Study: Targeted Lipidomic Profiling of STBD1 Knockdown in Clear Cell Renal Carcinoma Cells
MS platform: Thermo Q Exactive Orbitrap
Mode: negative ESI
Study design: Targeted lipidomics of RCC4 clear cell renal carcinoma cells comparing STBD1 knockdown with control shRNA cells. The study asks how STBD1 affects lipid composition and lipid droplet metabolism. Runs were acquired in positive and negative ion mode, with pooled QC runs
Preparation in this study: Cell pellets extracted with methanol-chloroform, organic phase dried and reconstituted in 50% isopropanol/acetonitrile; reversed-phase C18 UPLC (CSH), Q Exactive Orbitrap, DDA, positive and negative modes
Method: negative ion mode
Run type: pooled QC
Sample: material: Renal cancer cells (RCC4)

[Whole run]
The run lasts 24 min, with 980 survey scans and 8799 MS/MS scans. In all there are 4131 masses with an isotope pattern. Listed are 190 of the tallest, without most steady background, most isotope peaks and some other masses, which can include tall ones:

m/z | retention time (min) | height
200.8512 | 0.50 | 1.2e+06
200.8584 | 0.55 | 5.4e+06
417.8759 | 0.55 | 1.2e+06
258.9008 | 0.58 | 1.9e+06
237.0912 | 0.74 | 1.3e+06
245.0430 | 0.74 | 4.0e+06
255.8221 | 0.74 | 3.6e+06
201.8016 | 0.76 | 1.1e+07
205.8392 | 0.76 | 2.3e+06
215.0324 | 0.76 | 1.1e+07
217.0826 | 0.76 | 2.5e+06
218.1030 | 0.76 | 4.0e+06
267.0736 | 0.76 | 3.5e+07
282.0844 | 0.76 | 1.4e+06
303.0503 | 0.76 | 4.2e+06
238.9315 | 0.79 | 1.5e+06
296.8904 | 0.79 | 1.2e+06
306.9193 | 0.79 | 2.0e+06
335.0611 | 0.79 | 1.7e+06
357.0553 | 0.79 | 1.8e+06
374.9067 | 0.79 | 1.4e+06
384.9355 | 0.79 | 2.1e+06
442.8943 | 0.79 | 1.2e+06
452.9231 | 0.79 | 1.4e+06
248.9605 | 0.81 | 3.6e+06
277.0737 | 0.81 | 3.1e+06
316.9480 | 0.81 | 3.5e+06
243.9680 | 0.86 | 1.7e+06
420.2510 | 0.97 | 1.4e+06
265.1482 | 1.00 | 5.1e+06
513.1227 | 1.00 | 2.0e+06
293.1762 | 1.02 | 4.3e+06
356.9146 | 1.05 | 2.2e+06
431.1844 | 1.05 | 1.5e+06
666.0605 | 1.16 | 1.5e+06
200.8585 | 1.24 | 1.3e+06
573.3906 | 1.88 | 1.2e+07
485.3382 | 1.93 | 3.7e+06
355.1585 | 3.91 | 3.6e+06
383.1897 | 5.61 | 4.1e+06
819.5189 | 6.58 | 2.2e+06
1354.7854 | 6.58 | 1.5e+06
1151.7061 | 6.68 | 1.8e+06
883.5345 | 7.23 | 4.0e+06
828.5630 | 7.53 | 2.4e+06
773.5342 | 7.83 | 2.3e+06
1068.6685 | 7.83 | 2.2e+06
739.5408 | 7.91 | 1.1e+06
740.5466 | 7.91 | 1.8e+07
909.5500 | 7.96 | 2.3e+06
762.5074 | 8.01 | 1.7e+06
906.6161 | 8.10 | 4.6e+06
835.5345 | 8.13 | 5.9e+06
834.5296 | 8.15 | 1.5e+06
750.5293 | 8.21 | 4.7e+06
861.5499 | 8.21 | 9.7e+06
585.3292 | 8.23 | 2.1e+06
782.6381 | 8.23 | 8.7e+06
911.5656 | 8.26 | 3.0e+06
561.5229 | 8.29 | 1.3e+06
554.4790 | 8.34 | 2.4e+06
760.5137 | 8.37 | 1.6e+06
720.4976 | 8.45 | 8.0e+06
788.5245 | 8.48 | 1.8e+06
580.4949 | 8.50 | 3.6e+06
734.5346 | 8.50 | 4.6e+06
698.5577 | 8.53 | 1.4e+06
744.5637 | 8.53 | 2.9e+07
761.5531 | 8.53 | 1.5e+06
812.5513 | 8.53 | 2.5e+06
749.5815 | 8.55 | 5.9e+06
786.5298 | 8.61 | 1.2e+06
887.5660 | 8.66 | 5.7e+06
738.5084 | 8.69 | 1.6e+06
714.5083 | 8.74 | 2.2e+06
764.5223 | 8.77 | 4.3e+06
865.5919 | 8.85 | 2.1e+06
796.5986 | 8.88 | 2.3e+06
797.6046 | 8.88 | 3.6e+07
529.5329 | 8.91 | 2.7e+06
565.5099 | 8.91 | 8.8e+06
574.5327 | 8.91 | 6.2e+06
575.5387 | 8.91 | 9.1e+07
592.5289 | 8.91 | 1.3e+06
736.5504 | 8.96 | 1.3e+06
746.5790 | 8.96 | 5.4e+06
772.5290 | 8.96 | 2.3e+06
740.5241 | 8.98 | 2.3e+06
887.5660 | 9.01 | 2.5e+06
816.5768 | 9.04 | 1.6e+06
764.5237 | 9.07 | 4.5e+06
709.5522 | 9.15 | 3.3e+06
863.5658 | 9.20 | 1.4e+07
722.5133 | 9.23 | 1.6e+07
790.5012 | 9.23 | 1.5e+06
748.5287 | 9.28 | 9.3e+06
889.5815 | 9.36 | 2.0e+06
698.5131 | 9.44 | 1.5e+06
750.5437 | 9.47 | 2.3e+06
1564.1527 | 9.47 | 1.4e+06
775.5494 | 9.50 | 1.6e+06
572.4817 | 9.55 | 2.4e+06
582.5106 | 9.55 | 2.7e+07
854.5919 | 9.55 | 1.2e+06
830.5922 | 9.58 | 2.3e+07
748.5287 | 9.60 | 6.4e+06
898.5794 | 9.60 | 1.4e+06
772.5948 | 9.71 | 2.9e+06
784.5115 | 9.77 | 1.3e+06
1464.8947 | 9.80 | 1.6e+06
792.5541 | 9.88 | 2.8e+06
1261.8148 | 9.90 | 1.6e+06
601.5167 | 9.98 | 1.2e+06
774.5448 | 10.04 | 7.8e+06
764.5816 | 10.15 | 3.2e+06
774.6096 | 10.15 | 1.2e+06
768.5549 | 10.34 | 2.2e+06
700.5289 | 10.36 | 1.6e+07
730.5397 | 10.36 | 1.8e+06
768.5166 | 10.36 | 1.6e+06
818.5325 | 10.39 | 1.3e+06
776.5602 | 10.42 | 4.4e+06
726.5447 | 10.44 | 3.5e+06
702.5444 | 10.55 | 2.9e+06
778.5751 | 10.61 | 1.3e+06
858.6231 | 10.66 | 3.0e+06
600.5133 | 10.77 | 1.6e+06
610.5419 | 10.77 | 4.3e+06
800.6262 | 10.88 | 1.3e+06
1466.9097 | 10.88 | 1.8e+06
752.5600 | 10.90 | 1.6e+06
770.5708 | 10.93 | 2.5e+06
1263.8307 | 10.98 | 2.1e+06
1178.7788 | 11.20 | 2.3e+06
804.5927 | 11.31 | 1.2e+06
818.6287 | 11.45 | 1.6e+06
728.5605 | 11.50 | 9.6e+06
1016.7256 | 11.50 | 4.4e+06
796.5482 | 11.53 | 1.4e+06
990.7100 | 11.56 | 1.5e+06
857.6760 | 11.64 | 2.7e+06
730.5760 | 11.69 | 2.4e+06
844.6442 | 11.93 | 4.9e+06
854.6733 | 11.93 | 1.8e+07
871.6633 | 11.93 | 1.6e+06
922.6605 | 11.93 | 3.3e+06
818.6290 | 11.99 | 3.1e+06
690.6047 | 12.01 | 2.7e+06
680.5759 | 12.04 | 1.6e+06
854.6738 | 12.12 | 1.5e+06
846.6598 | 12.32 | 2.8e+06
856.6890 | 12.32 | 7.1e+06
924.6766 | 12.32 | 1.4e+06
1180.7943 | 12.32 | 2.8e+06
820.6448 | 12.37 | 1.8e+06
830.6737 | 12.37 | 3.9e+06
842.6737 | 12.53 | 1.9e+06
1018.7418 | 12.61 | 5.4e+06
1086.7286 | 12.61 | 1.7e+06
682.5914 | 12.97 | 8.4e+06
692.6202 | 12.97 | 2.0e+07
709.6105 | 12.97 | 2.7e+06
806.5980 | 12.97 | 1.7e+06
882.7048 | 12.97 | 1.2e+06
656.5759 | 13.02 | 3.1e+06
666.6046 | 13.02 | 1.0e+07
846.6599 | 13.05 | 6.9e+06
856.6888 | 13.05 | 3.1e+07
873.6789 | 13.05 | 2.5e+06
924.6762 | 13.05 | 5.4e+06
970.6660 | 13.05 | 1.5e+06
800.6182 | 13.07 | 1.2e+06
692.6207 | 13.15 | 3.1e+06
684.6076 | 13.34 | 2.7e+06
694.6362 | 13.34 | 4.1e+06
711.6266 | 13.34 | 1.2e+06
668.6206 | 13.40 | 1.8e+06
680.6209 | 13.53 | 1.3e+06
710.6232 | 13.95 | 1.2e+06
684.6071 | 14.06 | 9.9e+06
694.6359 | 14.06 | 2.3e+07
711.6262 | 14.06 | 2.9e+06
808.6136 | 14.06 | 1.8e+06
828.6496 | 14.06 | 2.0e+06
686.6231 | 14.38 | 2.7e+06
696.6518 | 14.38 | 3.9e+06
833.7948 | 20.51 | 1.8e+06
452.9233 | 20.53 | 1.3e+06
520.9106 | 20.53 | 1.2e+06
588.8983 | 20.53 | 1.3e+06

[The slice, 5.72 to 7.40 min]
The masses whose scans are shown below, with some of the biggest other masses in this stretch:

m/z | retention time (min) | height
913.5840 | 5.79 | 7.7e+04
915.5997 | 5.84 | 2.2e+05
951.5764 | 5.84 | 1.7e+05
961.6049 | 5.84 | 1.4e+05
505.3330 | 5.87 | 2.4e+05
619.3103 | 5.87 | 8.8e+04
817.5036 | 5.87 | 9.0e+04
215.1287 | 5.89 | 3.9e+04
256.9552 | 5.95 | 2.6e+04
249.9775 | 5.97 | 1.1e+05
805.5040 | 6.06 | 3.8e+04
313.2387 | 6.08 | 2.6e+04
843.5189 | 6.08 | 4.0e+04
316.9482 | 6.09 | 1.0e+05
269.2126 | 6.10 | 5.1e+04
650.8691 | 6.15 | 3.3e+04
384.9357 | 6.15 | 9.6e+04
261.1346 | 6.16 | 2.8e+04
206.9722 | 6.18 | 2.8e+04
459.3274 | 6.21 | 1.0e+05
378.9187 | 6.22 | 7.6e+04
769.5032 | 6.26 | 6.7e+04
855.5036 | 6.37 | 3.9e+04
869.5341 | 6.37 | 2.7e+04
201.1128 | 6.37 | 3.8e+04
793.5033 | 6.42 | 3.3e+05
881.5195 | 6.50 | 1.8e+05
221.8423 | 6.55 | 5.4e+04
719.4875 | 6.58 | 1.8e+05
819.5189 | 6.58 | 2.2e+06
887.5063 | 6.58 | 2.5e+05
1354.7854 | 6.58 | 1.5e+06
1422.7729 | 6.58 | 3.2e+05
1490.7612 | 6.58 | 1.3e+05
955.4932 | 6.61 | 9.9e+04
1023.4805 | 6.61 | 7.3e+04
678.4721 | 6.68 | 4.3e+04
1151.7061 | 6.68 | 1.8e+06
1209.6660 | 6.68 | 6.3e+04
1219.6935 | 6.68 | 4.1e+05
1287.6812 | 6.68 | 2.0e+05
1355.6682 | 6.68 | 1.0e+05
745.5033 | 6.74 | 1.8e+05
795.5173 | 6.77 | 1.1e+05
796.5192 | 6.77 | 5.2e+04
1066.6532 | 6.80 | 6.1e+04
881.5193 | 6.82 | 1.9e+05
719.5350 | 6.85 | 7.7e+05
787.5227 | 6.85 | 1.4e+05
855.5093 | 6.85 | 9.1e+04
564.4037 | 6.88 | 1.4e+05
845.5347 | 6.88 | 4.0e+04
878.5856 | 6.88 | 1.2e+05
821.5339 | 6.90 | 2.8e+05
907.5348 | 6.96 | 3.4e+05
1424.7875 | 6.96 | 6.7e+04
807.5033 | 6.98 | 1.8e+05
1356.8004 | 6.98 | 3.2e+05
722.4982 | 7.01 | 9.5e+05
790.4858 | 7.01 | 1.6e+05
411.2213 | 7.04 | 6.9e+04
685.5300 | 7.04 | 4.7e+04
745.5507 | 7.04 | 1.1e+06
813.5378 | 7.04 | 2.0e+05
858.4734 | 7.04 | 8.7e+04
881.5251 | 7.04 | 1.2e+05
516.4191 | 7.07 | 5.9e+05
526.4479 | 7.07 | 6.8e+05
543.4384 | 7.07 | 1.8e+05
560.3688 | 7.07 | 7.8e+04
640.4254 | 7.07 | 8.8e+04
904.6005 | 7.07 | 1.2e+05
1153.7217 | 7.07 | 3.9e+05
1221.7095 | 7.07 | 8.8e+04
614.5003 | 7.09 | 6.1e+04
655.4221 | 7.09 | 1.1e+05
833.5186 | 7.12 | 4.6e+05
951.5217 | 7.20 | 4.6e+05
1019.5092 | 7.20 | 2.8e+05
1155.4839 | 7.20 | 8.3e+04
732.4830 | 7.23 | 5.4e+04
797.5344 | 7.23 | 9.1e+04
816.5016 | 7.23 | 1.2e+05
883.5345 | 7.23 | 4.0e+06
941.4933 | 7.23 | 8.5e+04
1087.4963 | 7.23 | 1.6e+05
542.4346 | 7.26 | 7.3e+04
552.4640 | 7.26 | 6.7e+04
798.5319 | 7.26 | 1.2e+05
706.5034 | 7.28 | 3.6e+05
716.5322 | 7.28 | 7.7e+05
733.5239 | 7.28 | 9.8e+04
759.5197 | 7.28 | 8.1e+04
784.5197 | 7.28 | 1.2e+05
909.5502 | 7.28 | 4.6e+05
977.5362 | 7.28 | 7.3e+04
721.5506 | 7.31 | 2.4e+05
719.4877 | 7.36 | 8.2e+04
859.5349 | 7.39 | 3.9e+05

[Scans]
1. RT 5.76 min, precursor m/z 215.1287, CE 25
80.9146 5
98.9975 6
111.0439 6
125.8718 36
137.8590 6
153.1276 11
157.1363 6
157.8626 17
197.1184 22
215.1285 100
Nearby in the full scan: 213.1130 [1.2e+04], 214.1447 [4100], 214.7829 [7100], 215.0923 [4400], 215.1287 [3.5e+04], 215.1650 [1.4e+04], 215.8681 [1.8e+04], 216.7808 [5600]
C11H19O4-; most likely C11H20O4 as [M-H]-. No structure assigned.

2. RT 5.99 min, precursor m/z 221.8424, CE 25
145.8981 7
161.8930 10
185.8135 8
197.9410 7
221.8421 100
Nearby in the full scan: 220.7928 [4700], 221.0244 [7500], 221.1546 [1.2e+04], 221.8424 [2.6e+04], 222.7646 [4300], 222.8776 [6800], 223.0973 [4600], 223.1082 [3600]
Reads as inorganic or metal-containing ion.

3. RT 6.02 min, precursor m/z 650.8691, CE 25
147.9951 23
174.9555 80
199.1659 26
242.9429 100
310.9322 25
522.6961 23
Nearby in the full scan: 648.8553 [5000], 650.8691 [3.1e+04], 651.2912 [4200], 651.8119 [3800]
Reads as inorganic or metal-containing ion. This scan alone may not settle the call.

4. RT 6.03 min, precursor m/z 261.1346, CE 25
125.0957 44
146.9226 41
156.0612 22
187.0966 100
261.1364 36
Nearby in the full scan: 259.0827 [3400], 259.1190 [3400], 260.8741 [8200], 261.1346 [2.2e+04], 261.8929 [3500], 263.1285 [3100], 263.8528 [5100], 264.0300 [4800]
Ion formula probably C12H21O6-.

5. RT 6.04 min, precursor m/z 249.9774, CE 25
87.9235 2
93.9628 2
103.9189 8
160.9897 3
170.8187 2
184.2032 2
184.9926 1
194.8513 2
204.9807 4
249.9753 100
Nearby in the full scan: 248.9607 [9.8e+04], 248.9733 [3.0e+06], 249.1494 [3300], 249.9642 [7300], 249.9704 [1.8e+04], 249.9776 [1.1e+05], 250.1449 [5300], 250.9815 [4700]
Reads as inorganic or metal-containing ion. This scan alone may not settle the call.

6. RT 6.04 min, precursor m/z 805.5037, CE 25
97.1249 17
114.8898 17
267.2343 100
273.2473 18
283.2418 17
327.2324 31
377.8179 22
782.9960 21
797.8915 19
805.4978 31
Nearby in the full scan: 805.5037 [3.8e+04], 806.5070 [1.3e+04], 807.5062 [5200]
Ion formula probably C45H74O10P-.

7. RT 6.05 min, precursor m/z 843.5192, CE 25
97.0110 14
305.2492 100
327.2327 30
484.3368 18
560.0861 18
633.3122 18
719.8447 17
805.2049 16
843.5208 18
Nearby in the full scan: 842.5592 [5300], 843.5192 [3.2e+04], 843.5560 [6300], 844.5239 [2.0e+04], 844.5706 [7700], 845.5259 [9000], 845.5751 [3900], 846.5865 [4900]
C48H76O10P-; most likely C48H77O10P as [M-H]-. No structure assigned.
Peaks: 305.2492 C20H33O2-; 327.2327 C22H31O2-; 843.5208 C48H76O10P- (precursor)

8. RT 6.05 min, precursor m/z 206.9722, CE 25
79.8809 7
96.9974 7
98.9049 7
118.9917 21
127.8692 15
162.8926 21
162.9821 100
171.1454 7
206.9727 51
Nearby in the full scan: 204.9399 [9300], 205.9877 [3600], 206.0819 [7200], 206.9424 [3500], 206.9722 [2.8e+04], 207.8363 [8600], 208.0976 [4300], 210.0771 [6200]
Reads as inorganic or metal-containing ion.

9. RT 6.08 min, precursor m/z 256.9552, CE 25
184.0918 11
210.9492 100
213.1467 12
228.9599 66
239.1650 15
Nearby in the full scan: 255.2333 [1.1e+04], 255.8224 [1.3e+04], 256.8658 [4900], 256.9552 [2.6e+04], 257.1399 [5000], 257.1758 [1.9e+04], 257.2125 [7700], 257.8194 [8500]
Reads as inorganic or metal-containing ion. The spectrum may be mixed.

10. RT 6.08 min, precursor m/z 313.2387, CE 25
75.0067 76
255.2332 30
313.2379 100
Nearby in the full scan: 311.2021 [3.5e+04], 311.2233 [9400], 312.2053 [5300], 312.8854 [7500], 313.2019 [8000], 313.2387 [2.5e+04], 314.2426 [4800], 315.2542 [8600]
Ion formula probably C18H33O4-. This scan alone may not settle the call.

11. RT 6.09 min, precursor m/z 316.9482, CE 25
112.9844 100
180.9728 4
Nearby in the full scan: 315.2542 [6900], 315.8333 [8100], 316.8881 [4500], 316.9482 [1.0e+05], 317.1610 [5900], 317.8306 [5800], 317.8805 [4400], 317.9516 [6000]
Reads as inorganic or metal-containing ion.

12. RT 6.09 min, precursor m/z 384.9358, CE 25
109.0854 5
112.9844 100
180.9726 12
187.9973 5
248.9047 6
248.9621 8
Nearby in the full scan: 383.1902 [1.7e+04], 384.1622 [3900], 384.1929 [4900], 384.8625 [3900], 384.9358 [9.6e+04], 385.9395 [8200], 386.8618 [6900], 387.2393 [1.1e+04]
Probably not a sample metabolite as such: salt cluster ion, C6O6F9Na2-.

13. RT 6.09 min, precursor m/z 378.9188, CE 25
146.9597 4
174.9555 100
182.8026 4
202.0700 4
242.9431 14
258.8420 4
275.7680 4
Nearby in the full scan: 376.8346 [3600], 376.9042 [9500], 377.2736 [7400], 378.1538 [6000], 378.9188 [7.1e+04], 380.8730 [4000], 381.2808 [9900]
Reads as inorganic or metal-containing ion.

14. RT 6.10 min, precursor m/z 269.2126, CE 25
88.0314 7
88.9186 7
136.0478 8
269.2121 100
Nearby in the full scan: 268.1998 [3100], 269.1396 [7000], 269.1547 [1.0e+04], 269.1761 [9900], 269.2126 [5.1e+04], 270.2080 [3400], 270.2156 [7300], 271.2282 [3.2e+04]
Ion formula probably C16H29O3-. This scan alone may not settle the call.

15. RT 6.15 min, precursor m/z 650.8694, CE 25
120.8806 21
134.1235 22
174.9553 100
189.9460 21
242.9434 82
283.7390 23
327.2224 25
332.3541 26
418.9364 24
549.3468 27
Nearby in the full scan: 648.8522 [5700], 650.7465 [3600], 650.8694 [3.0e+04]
Reads as inorganic or metal-containing ion.

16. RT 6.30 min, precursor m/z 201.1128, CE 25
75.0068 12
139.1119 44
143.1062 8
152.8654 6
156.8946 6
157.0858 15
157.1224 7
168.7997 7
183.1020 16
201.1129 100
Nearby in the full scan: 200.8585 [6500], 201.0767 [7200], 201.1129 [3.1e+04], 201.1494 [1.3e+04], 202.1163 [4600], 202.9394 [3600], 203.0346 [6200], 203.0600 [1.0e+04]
C10H17O4-; most likely C10H18O4 as [M-H]-. No structure assigned. This scan alone may not settle the call.
Peaks: 139.1119 C9H15O- (CH2O3 lost); 157.1224 C9H17O2- (CO2 lost); 183.1020 C10H15O3- (H2O lost); 201.1129 C10H17O4- (precursor)

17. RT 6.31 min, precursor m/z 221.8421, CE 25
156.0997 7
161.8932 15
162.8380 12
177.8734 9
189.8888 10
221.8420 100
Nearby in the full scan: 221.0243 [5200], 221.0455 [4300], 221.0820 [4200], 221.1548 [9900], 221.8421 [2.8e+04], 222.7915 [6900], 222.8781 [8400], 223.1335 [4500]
Reads as inorganic or metal-containing ion.

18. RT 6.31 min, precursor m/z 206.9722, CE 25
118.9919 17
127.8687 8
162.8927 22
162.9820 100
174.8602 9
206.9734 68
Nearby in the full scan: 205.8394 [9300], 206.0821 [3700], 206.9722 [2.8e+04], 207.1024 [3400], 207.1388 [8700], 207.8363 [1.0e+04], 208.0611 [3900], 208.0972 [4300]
Reads as inorganic or metal-containing ion.

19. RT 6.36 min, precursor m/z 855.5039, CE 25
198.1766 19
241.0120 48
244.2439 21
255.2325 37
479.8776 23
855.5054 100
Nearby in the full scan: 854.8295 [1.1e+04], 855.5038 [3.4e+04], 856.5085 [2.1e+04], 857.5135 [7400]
C45H76O13P-; most likely C45H77O13P as [M-H]-. No structure assigned. Likely class: Glycerophospholipids.
Peaks: 241.0120 C6H10O8P-; 255.2325 C16H31O2-; 855.5054 C45H76O13P- (precursor)

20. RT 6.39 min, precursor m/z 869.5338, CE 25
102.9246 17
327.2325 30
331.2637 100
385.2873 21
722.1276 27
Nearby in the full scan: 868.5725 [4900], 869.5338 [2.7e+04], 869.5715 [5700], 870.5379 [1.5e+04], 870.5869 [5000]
Ion formula probably C50H78O10P-.
Peaks: 327.2325 C22H31O2-; 331.2637 C22H35O2-; 385.2873 C22H42O3P-

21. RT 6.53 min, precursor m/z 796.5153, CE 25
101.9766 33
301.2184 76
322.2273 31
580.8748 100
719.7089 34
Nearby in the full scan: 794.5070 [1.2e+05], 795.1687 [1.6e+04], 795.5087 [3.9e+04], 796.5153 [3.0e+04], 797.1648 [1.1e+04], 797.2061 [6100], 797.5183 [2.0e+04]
Ion formula probably C43H75NO10P-. This scan alone may not settle the call. Some main peaks are unassigned, so the spectrum may be mixed.

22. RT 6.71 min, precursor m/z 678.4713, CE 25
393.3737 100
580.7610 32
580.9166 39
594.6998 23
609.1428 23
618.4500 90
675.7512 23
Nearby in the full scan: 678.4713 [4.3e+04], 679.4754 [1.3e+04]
Ion formula probably C35H69NO9P-.
Peaks: 393.3737 C26H49O2-; 618.4500 C33H65NO7P- (C2H4O2 lost)

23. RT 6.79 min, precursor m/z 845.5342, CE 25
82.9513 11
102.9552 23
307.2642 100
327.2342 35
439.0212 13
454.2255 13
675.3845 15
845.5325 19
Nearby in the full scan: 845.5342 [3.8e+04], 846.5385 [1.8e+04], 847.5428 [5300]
Ion formula probably C48H78O10P-.

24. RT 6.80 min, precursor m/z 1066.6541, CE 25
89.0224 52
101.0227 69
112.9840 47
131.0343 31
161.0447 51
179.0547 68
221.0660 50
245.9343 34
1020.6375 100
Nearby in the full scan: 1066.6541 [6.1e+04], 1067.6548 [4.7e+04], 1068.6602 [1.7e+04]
Ion formula probably C53H96NO20-. This scan alone may not settle the call.

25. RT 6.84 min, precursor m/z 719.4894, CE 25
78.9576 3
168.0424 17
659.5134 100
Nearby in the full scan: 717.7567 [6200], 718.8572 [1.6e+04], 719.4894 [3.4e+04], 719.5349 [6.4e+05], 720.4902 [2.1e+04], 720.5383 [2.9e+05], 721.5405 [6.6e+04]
Ion formula probably C38H72O10P-. This scan alone may not settle the call. The spectrum may be mixed.

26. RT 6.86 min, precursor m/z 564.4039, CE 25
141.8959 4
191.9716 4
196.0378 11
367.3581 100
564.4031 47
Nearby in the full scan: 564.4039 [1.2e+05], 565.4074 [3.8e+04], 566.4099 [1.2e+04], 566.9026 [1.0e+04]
Probably LPE 24:0, C29H60NO7P, as [M-H]-.
Peaks: 196.0378 C5H11NO5P-; 367.3581 C24H47O2-; 564.4031 C29H59NO7P- (precursor)

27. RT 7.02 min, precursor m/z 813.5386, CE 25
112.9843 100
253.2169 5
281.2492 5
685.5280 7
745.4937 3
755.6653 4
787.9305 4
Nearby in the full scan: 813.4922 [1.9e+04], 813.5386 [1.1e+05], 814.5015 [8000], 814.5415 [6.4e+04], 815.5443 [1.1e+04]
Ion formula C41H79N2NaO10P-; adduct and structure open. This ion alone may not settle the call.

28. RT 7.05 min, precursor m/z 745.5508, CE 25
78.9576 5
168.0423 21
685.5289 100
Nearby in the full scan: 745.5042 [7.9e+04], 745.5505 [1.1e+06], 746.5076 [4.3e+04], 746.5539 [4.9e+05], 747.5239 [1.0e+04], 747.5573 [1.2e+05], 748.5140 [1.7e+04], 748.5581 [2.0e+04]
Level 3: SM 34:2;O2 | C39H77N2O6P | [M+HCOO]-. Sum composition; the individual chains are not resolved.
Peaks: 168.0423 C4H11NO4P-; 685.5289 C38H74N2O6P- (C2H4O2 lost)

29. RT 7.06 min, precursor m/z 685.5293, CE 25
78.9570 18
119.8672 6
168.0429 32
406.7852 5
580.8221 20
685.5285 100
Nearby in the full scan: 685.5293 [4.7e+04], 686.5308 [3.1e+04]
Appears at about the same time as scan 28, which has this ion among its fragments, so it may be a piece broken off in the ion source. Going by this scan only: Probably SM 33:2;O2, C38H75N2O6P, as [M-H]-.

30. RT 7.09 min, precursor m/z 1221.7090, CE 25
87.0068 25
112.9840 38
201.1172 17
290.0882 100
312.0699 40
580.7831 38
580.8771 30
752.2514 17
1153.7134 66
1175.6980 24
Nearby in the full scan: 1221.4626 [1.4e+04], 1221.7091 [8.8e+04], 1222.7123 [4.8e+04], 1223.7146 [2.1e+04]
Ion formula probably C58H106N2NaO23-. This ion alone may not settle the call.

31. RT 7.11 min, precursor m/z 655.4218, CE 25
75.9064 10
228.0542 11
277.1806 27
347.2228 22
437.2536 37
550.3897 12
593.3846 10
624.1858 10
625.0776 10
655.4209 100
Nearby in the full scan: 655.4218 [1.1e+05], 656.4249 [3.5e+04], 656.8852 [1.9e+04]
C39H59O8-; most likely C39H60O8 as [M-H]-. No structure assigned.
Peaks: 277.1806 C17H25O3-; 347.2228 C21H31O4-; 437.2536 C24H37O7-; 593.3846 C37H53O6- (C2H6O2 lost); 655.4209 C39H59O8- (precursor)
Chance of each structure for C39H60O8 [M-H]-: CC(C)(C)c1cc(CCC(=O)OCC(CO)(CO)COC(=O)CCc2cc(C(C)(C)C)c(O)c(C(C)(C)C)c2)cc(C(C)(C)C)c1O (0.39); not listed (0.61)

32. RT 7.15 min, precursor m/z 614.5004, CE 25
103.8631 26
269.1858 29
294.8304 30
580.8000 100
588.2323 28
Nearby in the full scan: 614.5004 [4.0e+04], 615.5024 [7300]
Reads as inorganic or metal-containing ion.

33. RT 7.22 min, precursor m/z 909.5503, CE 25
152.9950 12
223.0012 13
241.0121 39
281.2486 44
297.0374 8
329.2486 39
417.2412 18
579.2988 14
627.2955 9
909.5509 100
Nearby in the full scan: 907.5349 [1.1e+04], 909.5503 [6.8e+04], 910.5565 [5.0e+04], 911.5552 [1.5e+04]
Level 3: PI 18:1_22:5 | C49H83O13P | [M-H]-.
Peaks: 152.9950 C3H6O5P-; 223.0012 C6H8O7P-; 241.0121 C6H10O8P-; 281.2486 C18H33O2-; 297.0374 C9H14O9P-; 329.2486 C22H33O2-; 417.2412 C21H38O6P-; 627.2955 C31H48O11P-; 909.5509 C49H82O13P- (precursor)

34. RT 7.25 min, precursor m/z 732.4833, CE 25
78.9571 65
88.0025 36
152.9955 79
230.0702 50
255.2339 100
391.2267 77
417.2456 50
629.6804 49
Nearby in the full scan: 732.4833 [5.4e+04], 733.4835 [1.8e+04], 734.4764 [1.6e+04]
Ion formula probably C38H71NO10P-.

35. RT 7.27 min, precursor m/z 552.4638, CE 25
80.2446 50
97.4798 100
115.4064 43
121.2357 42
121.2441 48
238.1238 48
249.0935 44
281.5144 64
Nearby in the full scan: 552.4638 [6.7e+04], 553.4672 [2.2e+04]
Ion formula probably C33H62NO5-. This scan alone may not settle the call. Some main peaks are unassigned, so the spectrum may be mixed.

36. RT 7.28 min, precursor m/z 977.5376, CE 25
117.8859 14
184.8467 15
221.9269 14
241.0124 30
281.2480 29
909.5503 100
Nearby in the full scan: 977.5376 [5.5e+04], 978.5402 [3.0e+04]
Comes out with scan 33, and together they fit one molecule, C49H83O13P, as [M-H]- there and [M-H+HCOONa]- here. Tentatively the lipid PI 40:6 (C49H83O13P, [M-H+HCOONa]-). This ion alone may not settle the call.
Peaks: 281.2480 C18H33O2-; 909.5503 C49H82O13P- (CHNaO2 lost)

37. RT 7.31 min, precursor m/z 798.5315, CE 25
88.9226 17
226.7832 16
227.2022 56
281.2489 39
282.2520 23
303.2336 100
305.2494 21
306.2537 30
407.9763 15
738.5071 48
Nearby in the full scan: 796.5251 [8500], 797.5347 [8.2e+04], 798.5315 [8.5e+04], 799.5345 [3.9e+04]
[M+HCOO]- of PC 14:0_20:4, C42H76NO8P (rule-based lipid annotation).
Peaks: 227.2022 C14H27O2-; 281.2489 C18H33O2-; 303.2336 C20H31O2-; 305.2494 C20H33O2-; 738.5071 C41H73NO8P- (C2H4O2 lost)

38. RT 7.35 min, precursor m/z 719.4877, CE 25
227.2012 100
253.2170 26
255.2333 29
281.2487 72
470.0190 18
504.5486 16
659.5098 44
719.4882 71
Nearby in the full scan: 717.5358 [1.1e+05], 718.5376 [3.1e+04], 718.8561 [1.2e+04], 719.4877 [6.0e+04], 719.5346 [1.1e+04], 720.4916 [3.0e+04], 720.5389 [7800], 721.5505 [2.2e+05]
C38H72O10P-; most likely C38H73O10P as [M-H]-. No structure assigned. Likely class: Glycerophospholipids.
Peaks: 227.2012 C14H27O2-; 253.2170 C16H29O2-; 255.2333 C16H31O2-; 281.2487 C18H33O2-; 719.4882 C38H72O10P- (precursor)

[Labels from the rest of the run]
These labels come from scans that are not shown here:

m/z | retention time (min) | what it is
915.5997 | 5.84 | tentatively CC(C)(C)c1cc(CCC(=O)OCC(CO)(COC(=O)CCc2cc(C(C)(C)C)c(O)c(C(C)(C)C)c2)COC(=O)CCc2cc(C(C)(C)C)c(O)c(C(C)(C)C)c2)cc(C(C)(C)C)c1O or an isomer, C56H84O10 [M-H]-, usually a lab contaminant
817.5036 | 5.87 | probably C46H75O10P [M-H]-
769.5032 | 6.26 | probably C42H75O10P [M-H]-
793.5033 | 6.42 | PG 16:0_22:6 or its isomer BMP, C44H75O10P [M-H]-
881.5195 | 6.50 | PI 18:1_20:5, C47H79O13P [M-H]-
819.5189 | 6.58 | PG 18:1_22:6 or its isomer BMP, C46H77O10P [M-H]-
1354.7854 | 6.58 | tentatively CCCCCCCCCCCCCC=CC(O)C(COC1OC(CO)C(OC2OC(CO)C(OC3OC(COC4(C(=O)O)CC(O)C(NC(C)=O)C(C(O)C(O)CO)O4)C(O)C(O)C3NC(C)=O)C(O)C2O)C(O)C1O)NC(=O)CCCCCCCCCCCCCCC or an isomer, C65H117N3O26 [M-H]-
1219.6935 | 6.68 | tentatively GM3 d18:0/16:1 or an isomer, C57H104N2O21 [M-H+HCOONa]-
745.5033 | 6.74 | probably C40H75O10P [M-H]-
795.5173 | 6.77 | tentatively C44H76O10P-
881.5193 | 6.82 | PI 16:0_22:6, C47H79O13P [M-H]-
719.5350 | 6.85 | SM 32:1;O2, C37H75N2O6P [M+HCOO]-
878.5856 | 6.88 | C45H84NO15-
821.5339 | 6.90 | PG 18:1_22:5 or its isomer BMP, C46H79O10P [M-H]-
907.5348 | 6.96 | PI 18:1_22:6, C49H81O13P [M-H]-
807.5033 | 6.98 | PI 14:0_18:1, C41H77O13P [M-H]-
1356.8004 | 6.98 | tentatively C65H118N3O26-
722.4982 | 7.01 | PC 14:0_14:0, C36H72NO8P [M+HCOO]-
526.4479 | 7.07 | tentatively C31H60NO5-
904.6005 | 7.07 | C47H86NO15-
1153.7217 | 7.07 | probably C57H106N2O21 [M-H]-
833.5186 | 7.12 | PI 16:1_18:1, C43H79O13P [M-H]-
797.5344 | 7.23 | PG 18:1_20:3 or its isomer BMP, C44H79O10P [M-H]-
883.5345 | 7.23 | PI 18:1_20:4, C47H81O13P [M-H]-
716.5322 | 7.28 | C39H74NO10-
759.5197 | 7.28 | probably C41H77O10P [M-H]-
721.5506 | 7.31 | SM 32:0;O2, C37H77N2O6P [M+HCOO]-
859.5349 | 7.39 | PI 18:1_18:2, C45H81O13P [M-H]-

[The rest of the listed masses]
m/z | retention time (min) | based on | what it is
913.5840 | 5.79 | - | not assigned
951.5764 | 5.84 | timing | probably [M+Cl]- of the molecule that gives 915.5997 (C56H84O10), usually a lab contaminant
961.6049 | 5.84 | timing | probably [M+HCOO]- of the molecule that gives 915.5997 (C56H84O10), usually a lab contaminant
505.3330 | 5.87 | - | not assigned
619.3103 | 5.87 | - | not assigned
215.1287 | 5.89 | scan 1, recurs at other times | probably C11H20O4 [M-H]- (perhaps background, or a peak's tail)
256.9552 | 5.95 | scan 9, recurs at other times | probably an inorganic or metal-containing ion (perhaps background, or a peak's tail)
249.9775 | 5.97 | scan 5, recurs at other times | probably an inorganic or metal-containing ion (perhaps background, or a peak's tail)
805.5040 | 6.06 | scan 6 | tentatively C45H74O10P-
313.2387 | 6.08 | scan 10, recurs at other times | tentatively C18H33O4- (perhaps background, or a peak's tail)
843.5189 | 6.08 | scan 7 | probably C48H77O10P [M-H]-
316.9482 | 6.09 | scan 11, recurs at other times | probably an inorganic or metal-containing ion (perhaps background, or a peak's tail)
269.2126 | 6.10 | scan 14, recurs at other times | tentatively C16H29O3- (perhaps background, or a peak's tail)
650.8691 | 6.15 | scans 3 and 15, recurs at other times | probably an inorganic or metal-containing ion (perhaps background, or a peak's tail)
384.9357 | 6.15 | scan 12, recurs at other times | probably a salt cluster ion (perhaps background, or a peak's tail)
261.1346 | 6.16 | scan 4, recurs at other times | tentatively C12H21O6- (perhaps background, or a peak's tail)
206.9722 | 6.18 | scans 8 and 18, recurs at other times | probably an inorganic or metal-containing ion (perhaps background, or a peak's tail)
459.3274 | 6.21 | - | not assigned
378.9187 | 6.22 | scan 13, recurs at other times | probably an inorganic or metal-containing ion (perhaps background, or a peak's tail)
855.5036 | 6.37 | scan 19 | probably C45H77O13P [M-H]-
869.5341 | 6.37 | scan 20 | tentatively C50H78O10P-
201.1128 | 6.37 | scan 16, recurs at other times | probably C10H18O4 [M-H]- (perhaps background, or a peak's tail)
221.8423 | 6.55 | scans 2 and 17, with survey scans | probably an isotope peak of 219.8451
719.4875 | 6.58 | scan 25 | tentatively C38H72O10P- (the spectrum may be mixed)
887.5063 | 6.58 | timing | probably [M-H+HCOONa]- of the molecule that gives 819.5189 (PG 18:1_22:6 or its isomer BMP)
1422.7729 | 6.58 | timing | probably [M-H+HCOONa]- of the molecule that gives 1354.7854 (C65H117N3O26)
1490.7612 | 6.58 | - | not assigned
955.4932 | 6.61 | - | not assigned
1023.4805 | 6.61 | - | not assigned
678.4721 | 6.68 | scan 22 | tentatively C35H69NO9P-
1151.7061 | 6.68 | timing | probably [M-H]- of the molecule that gives 1219.6935 (tentatively GM3 d18:0/16:1 or an isomer)
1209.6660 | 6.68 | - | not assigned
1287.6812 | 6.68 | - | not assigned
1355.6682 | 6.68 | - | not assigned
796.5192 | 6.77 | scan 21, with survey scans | probably an isotope peak of 795.5173, and not the ion that its scan alone suggests
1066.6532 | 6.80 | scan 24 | tentatively C53H96NO20-
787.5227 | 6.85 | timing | probably [M+HCOO+HCOONa]- of the molecule that gives 719.5350 (SM 32:1;O2)
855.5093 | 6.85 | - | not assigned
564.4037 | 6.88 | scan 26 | likely LPE 24:0, C29H60NO7P [M-H]-
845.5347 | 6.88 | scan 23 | tentatively C48H78O10P-
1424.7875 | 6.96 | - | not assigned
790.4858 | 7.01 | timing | probably [M+HCOO+HCOONa]- of the molecule that gives 722.4982 (PC 14:0_14:0)
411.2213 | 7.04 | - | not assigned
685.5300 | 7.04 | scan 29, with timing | likely SM 33:2;O2, C38H75N2O6P [M-H]-, though it may just be an in-source fragment of the molecule that gives 745.5507 (SM 34:2;O2)
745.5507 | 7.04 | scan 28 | SM 34:2;O2, C39H77N2O6P [M+HCOO]-
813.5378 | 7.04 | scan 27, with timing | probably [M+HCOO+HCOONa]- of the molecule that gives 745.5507 (SM 34:2;O2)
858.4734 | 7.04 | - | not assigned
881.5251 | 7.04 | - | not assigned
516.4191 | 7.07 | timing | probably [M+Cl]- of the molecule that gives 526.4479 (tentatively C30H59NO3)
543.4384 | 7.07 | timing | probably [M+NO3]- of the molecule that gives 526.4479 (tentatively C30H59NO3)
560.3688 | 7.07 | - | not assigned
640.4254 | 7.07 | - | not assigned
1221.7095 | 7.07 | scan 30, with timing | probably [M-H+HCOONa]- of the molecule that gives 1153.7217 (C57H106N2O21)
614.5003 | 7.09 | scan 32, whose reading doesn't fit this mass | not assigned
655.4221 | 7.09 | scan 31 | probably C39H60O8 [M-H]-
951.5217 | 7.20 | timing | probably [M-H+HCOONa]- of the molecule that gives 883.5345 (PI 18:1_20:4)
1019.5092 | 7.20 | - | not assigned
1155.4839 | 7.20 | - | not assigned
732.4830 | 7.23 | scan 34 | tentatively C38H71NO10P-
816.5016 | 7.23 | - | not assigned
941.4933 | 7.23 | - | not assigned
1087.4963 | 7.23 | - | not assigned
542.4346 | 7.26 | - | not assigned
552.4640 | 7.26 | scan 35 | tentatively C33H62NO5- (the spectrum may be mixed)
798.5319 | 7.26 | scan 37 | PC 14:0_20:4, C42H76NO8P [M+HCOO]-
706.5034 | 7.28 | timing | probably [M+Cl]- of the molecule that gives 716.5322 (C38H73NO8)
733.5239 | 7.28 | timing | probably [M+NO3]- of the molecule that gives 716.5322 (C38H73NO8)
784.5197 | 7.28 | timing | probably [M+HCOO+HCOONa]- of the molecule that gives 716.5322 (C38H73NO8)
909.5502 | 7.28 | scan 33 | PI 18:1_22:5, C49H83O13P [M-H]-
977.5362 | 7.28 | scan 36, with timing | probably [M-H+HCOONa]- of the molecule that gives 909.5502 (PI 18:1_22:5)
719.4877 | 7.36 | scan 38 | probably C38H73O10P [M-H]-

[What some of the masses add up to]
- At 5.84 min, 3 masses probably come from one molecule, tentatively CC(C)(C)c1cc(CCC(=O)OCC(CO)(COC(=O)CCc2cc(C(C)(C)C)c(O)c(C(C)(C)C)c2)COC(=O)CCc2cc(C(C)(C)C)c(O)c(C(C)(C)C)c2)cc(C(C)(C)C)c1O or an isomer (C56H84O10), usually a lab contaminant: 915.5997 [M-H]-, 961.6049 [M+HCOO]- and 951.5764 [M+Cl]-.
- At 6.58 min, 2 masses probably come from one molecule, PG 18:1_22:6 or its isomer BMP (C46H77O10P): 819.5189 [M-H]- and 887.5063 [M-H+HCOONa]-.
- At 6.58 min, 2 masses probably come from one molecule, tentatively CCCCCCCCCCCCCC=CC(O)C(COC1OC(CO)C(OC2OC(CO)C(OC3OC(COC4(C(=O)O)CC(O)C(NC(C)=O)C(C(O)C(O)CO)O4)C(O)C(O)C3NC(C)=O)C(O)C2O)C(O)C1O)NC(=O)CCCCCCCCCCCCCCC or an isomer (C65H117N3O26): 1354.7854 [M-H]- and 1422.7729 [M-H+HCOONa]-.
- At 6.68 min, 2 masses probably come from one molecule, tentatively GM3 d18:0/16:1 or an isomer (C57H104N2O21): 1219.6935 [M-H+HCOONa]- and 1151.7061 [M-H]-.
- At 6.85 min, 2 masses probably come from one molecule, SM 32:1;O2 (C37H75N2O6P): 719.5350 [M+HCOO]- and 787.5227 [M+HCOO+HCOONa]-.
- At 7.01 min, 2 masses probably come from one molecule, PC 14:0_14:0 (C36H72NO8P): 722.4982 [M+HCOO]- and 790.4858 [M+HCOO+HCOONa]-.
- At 7.04 min, 2 masses probably come from one molecule, SM 34:2;O2 (C39H77N2O6P): 745.5507 [M+HCOO]- and 813.5378 [M+HCOO+HCOONa]-.
- At 7.07 min, 2 masses probably come from one molecule, C57H106N2O21: 1153.7217 [M-H]- and 1221.7095 [M-H+HCOONa]-.
- At 7.07 min, 3 masses probably come from one molecule, C30H59NO3: 526.4479 [M+HCOO]-, 516.4191 [M+Cl]- and 543.4384 [M+NO3]-.
- At 7.23 min, 2 masses probably come from one molecule, PI 18:1_20:4 (C47H81O13P): 883.5345 [M-H]- and 951.5217 [M-H+HCOONa]-.
- At 7.28 min, 2 masses probably come from one molecule, PI 18:1_22:5 (C49H83O13P): 909.5502 [M-H]- and 977.5362 [M-H+HCOONa]-.
- At 7.28 min, 4 masses probably come from one molecule, C38H73NO8: 716.5322 [M+HCOO]-, 706.5034 [M+Cl]-, 733.5239 [M+NO3]- and 784.5197 [M+HCOO+HCOONa]-.